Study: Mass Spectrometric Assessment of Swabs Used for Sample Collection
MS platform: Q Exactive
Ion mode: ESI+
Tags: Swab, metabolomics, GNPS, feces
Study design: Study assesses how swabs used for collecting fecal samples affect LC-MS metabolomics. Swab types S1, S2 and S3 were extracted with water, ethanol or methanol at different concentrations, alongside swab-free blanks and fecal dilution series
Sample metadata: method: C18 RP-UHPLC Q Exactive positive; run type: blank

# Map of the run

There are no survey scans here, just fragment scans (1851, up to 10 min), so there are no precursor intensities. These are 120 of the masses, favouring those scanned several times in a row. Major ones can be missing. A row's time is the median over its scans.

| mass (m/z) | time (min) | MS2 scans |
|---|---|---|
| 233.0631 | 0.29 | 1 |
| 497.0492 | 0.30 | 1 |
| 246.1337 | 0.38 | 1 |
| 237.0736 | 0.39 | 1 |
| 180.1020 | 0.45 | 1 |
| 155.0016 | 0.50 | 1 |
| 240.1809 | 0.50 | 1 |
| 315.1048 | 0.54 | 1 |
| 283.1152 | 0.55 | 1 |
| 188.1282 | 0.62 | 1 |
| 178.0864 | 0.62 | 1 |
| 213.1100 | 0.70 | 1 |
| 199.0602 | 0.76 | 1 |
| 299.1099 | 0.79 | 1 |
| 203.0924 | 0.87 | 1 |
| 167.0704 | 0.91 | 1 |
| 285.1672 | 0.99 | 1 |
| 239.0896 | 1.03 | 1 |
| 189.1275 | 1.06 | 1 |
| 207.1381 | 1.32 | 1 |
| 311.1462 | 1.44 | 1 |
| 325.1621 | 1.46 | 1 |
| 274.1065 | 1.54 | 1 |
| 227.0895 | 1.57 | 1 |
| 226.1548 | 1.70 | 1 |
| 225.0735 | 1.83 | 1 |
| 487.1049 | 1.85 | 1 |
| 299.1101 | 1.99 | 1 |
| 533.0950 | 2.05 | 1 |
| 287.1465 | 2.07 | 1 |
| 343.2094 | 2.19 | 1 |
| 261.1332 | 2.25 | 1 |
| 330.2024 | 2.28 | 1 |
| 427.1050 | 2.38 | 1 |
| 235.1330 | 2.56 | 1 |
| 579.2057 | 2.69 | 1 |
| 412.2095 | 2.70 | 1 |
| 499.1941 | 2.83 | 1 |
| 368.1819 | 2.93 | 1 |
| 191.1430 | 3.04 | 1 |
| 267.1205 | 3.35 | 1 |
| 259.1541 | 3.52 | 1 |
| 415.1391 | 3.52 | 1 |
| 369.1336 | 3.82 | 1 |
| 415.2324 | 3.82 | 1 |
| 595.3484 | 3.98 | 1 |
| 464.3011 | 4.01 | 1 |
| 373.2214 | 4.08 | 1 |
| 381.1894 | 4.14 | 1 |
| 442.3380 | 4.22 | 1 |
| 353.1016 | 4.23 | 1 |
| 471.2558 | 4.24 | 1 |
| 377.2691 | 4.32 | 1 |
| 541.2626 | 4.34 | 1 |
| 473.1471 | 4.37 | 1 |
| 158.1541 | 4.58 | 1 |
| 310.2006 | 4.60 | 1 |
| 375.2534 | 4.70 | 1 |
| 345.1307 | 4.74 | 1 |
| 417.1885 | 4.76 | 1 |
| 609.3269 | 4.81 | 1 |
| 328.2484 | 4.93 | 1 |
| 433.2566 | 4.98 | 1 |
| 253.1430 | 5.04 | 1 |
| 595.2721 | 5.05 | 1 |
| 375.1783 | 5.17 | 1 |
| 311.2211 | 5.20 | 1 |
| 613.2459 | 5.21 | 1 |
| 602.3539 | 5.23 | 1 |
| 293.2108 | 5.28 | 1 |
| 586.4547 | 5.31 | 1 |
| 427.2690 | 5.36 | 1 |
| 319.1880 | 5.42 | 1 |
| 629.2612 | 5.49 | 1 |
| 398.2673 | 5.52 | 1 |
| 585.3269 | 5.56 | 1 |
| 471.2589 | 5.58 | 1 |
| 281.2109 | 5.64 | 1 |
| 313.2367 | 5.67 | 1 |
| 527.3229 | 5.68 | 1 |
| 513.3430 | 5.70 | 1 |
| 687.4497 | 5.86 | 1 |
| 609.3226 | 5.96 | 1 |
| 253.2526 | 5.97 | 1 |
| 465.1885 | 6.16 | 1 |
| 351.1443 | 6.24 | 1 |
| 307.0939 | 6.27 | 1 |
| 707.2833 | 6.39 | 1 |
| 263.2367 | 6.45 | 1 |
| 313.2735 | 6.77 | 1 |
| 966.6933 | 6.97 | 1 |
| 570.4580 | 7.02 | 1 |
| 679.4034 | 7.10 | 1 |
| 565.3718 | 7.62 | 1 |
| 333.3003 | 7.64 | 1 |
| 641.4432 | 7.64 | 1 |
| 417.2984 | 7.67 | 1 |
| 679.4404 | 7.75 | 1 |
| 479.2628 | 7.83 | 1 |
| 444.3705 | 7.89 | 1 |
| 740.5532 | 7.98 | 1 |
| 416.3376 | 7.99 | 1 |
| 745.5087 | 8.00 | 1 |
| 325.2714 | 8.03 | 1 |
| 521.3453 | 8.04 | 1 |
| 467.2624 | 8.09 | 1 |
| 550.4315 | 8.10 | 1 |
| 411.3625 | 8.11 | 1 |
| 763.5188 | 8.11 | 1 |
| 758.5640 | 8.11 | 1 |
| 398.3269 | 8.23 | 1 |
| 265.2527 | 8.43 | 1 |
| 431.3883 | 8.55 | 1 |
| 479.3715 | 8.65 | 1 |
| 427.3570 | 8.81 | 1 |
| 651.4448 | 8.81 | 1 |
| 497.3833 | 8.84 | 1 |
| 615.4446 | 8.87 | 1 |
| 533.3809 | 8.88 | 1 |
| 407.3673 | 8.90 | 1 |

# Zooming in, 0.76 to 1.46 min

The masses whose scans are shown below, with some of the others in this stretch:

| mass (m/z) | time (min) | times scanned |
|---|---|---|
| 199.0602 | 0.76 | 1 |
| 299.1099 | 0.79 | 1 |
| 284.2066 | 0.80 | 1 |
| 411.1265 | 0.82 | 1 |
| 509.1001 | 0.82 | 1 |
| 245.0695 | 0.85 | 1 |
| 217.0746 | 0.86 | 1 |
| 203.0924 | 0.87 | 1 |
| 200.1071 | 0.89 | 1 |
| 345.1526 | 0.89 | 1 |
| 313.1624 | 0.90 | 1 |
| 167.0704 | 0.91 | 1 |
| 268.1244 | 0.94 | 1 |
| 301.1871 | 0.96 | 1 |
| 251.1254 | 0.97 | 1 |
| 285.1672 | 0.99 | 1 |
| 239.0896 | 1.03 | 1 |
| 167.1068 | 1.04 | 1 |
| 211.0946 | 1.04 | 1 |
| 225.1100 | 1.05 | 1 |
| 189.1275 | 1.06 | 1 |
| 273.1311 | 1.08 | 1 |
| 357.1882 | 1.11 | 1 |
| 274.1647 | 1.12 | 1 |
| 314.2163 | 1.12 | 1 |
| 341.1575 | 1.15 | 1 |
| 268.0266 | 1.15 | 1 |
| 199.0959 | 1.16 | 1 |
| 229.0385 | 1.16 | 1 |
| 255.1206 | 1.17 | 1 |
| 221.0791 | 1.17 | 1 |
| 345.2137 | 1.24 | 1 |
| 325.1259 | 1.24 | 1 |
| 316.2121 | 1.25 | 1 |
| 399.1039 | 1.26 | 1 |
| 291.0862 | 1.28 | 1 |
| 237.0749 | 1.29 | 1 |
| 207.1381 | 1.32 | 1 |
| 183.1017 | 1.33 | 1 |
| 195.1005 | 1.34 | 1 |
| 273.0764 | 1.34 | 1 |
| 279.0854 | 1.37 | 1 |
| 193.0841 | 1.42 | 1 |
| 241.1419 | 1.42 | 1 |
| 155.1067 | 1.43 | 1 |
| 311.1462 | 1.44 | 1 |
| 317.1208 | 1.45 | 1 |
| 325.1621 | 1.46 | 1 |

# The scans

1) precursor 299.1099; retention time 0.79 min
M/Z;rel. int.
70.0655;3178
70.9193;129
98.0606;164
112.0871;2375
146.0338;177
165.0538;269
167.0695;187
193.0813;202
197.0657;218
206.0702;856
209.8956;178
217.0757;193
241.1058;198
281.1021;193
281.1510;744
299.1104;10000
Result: Ranked ion formulas (unconfirmed): C10H15N6O5+ 0.18. Fragments with one fitting formula: 112.0871 C5H10N3+, 98.0606 C5H8NO+, 70.0655 C4H8N+.

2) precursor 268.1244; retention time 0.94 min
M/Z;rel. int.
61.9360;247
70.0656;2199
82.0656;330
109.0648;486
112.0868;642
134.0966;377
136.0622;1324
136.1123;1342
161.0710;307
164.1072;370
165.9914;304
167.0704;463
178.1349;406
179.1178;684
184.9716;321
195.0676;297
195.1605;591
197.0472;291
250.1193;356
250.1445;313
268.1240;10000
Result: Fragments with one fitting formula: 136.0622 C5H6N5+, 112.0868 C5H10N3+.

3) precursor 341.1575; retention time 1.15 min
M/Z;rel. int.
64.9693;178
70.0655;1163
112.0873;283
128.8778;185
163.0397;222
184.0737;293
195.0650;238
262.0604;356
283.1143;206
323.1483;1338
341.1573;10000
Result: Ranked ion formulas (unconfirmed): C11H26N4O6P+ 0.11. Losses from the precursor: H2O to 323.1483. Fragments with one fitting formula: 112.0873 C5H10N3+, 70.0655 C4H8N+.

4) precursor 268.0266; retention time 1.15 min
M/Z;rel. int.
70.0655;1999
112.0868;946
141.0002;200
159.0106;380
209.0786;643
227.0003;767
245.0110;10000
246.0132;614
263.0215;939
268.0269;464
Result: No confident match or formula.

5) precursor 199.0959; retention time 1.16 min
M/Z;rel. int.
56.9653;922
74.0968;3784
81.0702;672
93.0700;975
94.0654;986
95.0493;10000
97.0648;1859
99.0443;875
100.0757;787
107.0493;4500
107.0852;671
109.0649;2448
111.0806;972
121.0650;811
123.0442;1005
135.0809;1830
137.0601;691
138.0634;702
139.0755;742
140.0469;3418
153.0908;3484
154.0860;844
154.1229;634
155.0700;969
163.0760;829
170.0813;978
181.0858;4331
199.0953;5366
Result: Ion C10H15O4+, likely [M+H]+ of C10H14O4; structure open. This scan alone may not settle the call. (p = 0.74).
Peak assignments: 199.0953 = precursor; 181.0858 = C10H13O3+ (loss of H2O); 163.0760 = C10H11O2+ (loss of 2 H2O); 155.0700 = C8H11O3+ (loss of C2H4O); 153.0908 = C9H13O2+ (loss of CH2O2); 140.0469 = C7H8O3+•; 139.0755 = C8H11O2+ (loss of C2H4O2); 137.0601 = C8H9O2+ (loss of C2H6O2); 135.0809 = C9H11O+ (loss of CH2O2 + H2O); 123.0442 = C7H7O2+ (loss of C3H8O2); 121.0650 = C8H9O+ (loss of C2H6O3); 111.0806 = C7H11O+ (loss of C3H4O3); 109.0649 = C7H9O+ (loss of C3H6O3); 107.0852 = C8H11+ (loss of C2H4O4); 107.0493 = C7H7O+ (loss of C3H8O3); 99.0443 = C5H7O2+; 97.0648 = C6H9O+; 95.0493 = C6H7O+; 93.0700 = C7H9+; 81.0702 = C6H9+

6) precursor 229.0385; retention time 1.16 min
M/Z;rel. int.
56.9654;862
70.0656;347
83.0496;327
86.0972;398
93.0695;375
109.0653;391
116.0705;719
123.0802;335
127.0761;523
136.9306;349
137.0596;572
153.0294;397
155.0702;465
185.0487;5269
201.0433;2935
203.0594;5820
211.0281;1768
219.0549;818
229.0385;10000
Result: Likely metal adduct ion. (p = 0.72)

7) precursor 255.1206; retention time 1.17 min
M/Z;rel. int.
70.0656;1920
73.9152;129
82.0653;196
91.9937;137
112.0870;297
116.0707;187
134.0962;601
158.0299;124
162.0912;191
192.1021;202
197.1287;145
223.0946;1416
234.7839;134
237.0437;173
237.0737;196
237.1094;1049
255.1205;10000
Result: Ranked ion formulas (unconfirmed): C9H15N6O3+ 0.50. Top candidate: [M+H]+ of C9H14N6O3. Under C9H15N6O3+: assigned ions: 237.1094 C9H13N6O2+, 223.0946 C8H11N6O2+, 116.0707 C5H10NO2+, 112.0870 C5H10N3+, 82.0653 C5H8N+, 70.0656 C4H8N+. Losses from the precursor: H2O to 237.1094, CH4O to 223.0946.

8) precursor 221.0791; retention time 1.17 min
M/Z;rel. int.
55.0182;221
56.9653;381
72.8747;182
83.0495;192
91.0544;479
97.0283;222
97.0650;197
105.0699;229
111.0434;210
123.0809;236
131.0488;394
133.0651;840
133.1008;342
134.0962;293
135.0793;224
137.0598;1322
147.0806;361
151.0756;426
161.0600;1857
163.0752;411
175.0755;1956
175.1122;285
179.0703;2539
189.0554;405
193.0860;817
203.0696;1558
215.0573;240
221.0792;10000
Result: Losses from the precursor: H2O to 203.0696. Fragments with one fitting formula: 133.1008 C10H13+, 123.0809 C8H11O+, 105.0699 C8H9+, 97.0650 C6H9O+, 97.0283 C5H5O2+, 91.0544 C7H7+, 83.0495 C5H7O+, 55.0182 C3H3O+.

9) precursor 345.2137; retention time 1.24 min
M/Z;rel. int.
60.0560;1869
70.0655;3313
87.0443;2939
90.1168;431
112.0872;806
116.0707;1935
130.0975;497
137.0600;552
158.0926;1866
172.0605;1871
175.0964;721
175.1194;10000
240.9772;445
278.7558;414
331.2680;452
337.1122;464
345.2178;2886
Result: Ion formula probably C15H29N4O5+. (p = 0.66).
Ranked candidates for C15H28N4O5 [M+H]+: N=C(N)NCCCC(NC(=O)CCCCCCCC(=O)O)C(=O)O (in silico) (14%); something else (86%)
Peak assignments: 345.2178 = precursor; 175.1194 = C6H15N4O2+; 175.0964 = C8H15O4+; 172.0605 = C7H10NO4+; 158.0926 = C6H12N3O2+; 137.0600 = C8H9O2+; 130.0975 = C5H12N3O+; 116.0707 = C5H10NO2+; 112.0872 = C5H10N3+; 87.0443 = C4H7O2+; 70.0655 = C4H8N+

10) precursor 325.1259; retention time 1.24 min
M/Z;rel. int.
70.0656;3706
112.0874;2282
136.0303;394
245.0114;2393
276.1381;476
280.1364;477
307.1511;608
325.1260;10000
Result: Fragments with one fitting formula: 112.0874 C5H10N3+, 70.0656 C4H8N+.

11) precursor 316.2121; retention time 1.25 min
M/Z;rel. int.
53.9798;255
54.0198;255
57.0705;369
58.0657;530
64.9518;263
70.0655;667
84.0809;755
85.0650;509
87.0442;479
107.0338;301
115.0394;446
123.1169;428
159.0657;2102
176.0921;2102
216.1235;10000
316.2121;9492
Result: [M+H]+ of C16H29NO5; best candidate, uncertain: COC(=O)CCC(=O)OCCN1C(C)(C)CC(O)CC1(C)C. (p = 0.63).
Ranked candidates for C16H29NO5 [M+H]+: COC(=O)CCC(=O)OCCN1C(C)(C)CC(O)CC1(C)C (63%); C=C(CC(=O)OC)OOCCN1C(C)(C)CC(O)CC1(C)C (6%); COC(=O)CCC(=O)OCCN1C(C)(C)CCC(O)C1(C)C (3%); something else (28%)
Peak assignments: 316.2121 = precursor; 216.1235 = C10H18NO4+; 176.0921 = C7H14NO4+; 159.0657 = C7H11O4+; 123.1169 = C9H15+; 115.0394 = C5H7O3+; 87.0442 = C4H7O2+; 85.0650 = C5H9O+; 84.0809 = C5H10N+; 70.0655 = C4H8N+; 58.0657 = C3H8N+

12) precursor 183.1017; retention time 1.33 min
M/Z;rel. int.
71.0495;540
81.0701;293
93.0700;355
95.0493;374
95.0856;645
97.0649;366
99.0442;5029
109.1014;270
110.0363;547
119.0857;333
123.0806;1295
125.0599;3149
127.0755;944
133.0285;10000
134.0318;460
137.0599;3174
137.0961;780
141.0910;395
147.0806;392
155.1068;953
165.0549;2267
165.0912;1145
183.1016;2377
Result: Ion C10H15O3+, likely [M+H]+ of C10H14O3; structure open. (p = 0.83).
Peak assignments: 183.1016 = precursor; 165.0912 = C10H13O2+ (loss of H2O); 155.1068 = C9H15O2+ (loss of CO); 137.0961 = C9H13O+ (loss of CH2O2); 137.0599 = C8H9O2+ (loss of C2H6O); 127.0755 = C7H11O2+ (loss of C3H4O); 125.0599 = C7H9O2+ (loss of C3H6O); 123.0806 = C8H11O+ (loss of C2H4O2); 99.0442 = C5H7O2+ (loss of C5H8O); 95.0856 = C7H11+ (loss of C3H4O3); 71.0495 = C4H7O+

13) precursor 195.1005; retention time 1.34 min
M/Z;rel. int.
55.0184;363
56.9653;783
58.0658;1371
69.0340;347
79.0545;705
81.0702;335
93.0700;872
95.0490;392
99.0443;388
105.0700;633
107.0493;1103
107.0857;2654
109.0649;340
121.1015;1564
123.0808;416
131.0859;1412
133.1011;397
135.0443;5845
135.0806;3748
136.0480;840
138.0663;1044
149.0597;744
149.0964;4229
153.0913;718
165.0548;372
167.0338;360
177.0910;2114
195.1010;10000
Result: Ion C11H15O3+, likely [M+H]+ of C11H14O3; structure open. (p = 0.87).
Ranked candidates for C11H14O3 [M+H]+: Galiellalactone, CC1C=C2C(=O)OC3CCC(C1)C23O (18%); Dehydrololiolide, (R)-, CC1(C)CC(=O)CC2(C)OC(=O)C=C12 (6%); 4a,5-dimethyl-4,5,6,7-tetrahydroisochromene-1,3-dione, CC1CCC=C2C(=O)OC(=O)CC21C (4%); 8-methyl-2-oxatricyclo[6.3.0.01,5]undecane-3,9-dione, CC12CCC3CC(=O)OC31CCC2=O (3%); something else (69%)
Peak assignments: 195.1010 = precursor; 177.0910 = C11H13O2+ (loss of H2O); 165.0548 = C9H9O3+ (loss of C2H6); 153.0913 = C9H13O2+ (loss of C2H2O); 149.0964 = C10H13O+ (loss of CH2O2); 149.0597 = C9H9O2+ (loss of C2H6O); 135.0806 = C9H11O+ (loss of C2H4O2); 135.0443 = C8H7O2+ (loss of C3H8O); 133.1011 = C10H13+ (loss of CH2O3); 131.0859 = C10H11+ (loss of CH2O2 + H2O); 123.0808 = C8H11O+ (loss of C3H4O2); 109.0649 = C7H9O+ (loss of C4H6O2); 107.0857 = C8H11+ (loss of C3H4O3); 107.0493 = C7H7O+ (loss of C4H8O2); 105.0700 = C8H9+ (loss of C3H6O3); 99.0443 = C5H7O2+ (loss of C6H8O); 95.0490 = C6H7O+; 93.0700 = C7H9+; 81.0702 = C6H9+; 79.0545 = C6H7+; 69.0340 = C4H5O+; 55.0184 = C3H3O+

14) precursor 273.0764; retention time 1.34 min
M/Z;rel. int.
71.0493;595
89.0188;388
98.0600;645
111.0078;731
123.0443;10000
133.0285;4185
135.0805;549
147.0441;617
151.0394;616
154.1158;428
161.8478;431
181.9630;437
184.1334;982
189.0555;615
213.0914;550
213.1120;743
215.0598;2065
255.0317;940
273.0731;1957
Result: Ion C15H13O5+, likely [M+H]+ of C15H12O5; structure open. (p = 0.82).
Peak assignments: 273.0731 = precursor; 189.0555 = C11H9O3+ (loss of C4H4O2); 151.0394 = C8H7O3+; 147.0441 = C9H7O2+; 133.0285 = C8H5O2+; 123.0443 = C7H7O2+; 111.0078 = C5H3O3+; 71.0493 = C4H7O+

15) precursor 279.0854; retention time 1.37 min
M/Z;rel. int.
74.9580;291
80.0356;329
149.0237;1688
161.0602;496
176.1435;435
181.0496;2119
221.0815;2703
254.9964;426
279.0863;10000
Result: Ranked ion formulas (unconfirmed): C14H15O6+ 0.50.

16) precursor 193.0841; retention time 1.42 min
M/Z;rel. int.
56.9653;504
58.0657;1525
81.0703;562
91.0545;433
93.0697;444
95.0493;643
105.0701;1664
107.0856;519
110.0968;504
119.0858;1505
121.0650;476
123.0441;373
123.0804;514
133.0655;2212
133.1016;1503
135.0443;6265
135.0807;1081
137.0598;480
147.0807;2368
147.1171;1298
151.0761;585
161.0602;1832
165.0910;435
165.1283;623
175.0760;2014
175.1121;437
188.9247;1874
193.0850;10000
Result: Ion formula probably C9H14NaO3+. The call may need more than this one scan.

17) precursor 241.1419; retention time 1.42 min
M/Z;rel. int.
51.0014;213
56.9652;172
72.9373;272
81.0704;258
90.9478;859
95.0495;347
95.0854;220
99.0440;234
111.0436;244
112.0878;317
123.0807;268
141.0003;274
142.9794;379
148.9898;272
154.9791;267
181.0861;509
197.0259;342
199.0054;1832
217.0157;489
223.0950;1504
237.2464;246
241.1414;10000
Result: Fragments with one fitting formula: 123.0807 C8H11O+, 99.0440 C5H7O2+, 95.0854 C7H11+, 95.0495 C6H7O+.

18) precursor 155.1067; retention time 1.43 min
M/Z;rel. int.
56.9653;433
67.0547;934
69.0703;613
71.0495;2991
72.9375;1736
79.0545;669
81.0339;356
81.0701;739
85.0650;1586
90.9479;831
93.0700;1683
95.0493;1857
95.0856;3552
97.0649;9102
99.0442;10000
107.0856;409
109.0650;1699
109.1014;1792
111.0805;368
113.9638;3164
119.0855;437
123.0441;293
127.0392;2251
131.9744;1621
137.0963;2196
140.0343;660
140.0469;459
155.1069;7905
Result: Ion C9H15O2+, likely [M+H]+ of C9H14O2; structure open. (p = 0.86).
Peak assignments: 155.1069 = precursor; 137.0963 = C9H13O+ (loss of H2O); 119.0855 = C9H11+ (loss of 2 H2O); 109.1014 = C8H13+ (loss of CH2O2); 109.0650 = C7H9O+ (loss of C2H6O); 107.0856 = C8H11+ (loss of CH4O2); 99.0442 = C5H7O2+ (loss of C4H8); 97.0649 = C6H9O+ (loss of C3H6O); 95.0856 = C7H11+ (loss of C2H4O2); 95.0493 = C6H7O+ (loss of C3H8O); 93.0700 = C7H9+ (loss of C2H6O2); 85.0650 = C5H9O+ (loss of C4H6O); 81.0701 = C6H9+ (loss of C3H6O2); 79.0545 = C6H7+ (loss of C3H8O2); 71.0495 = C4H7O+ (loss of C5H8O); 69.0703 = C5H9+ (loss of C4H6O2); 67.0547 = C5H7+ (loss of C4H8O2)

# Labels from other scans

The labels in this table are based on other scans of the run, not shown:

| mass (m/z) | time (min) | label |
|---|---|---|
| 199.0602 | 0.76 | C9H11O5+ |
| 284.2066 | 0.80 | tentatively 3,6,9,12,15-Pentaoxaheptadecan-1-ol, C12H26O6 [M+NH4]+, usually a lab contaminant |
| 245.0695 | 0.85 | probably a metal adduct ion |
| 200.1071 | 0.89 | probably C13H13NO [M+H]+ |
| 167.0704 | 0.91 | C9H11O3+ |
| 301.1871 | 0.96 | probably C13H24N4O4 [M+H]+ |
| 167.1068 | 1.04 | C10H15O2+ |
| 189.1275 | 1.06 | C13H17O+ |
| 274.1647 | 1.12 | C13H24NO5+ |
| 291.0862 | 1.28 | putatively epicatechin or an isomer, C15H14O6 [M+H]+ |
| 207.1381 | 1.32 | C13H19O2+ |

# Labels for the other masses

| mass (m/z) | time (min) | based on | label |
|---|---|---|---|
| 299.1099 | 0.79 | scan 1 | unknown |
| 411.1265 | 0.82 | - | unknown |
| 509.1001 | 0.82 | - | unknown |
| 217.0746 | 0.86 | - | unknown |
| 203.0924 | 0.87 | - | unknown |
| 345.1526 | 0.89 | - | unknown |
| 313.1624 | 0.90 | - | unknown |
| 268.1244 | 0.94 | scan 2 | unknown |
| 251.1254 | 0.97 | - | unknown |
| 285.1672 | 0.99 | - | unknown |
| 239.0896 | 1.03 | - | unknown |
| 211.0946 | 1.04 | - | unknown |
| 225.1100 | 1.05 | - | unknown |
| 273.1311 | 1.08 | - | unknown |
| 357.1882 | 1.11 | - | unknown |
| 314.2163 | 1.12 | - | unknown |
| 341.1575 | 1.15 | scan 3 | unknown |
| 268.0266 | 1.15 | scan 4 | unknown |
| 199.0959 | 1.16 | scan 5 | probably C10H14O4 [M+H]+ |
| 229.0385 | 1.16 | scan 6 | probably a metal adduct ion |
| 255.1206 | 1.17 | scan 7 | unknown |
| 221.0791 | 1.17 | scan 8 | unknown |
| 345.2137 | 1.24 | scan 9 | tentatively C15H29N4O5+ |
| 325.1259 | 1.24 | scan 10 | unknown |
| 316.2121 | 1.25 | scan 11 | tentatively COC(=O)CCC(=O)OCCN1C(C)(C)CC(O)CC1(C)C, C16H29NO5 [M+H]+, usually a lab contaminant |
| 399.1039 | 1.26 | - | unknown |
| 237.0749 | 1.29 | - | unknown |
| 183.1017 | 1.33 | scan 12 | probably C10H14O3 [M+H]+ |
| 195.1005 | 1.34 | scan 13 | probably C11H14O3 [M+H]+ |
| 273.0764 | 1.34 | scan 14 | probably C15H12O5 [M+H]+ |
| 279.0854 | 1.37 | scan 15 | unknown |
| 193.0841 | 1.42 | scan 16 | tentatively C9H14NaO3+ |
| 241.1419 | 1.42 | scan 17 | unknown |
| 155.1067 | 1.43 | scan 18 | probably C9H14O2 [M+H]+ |
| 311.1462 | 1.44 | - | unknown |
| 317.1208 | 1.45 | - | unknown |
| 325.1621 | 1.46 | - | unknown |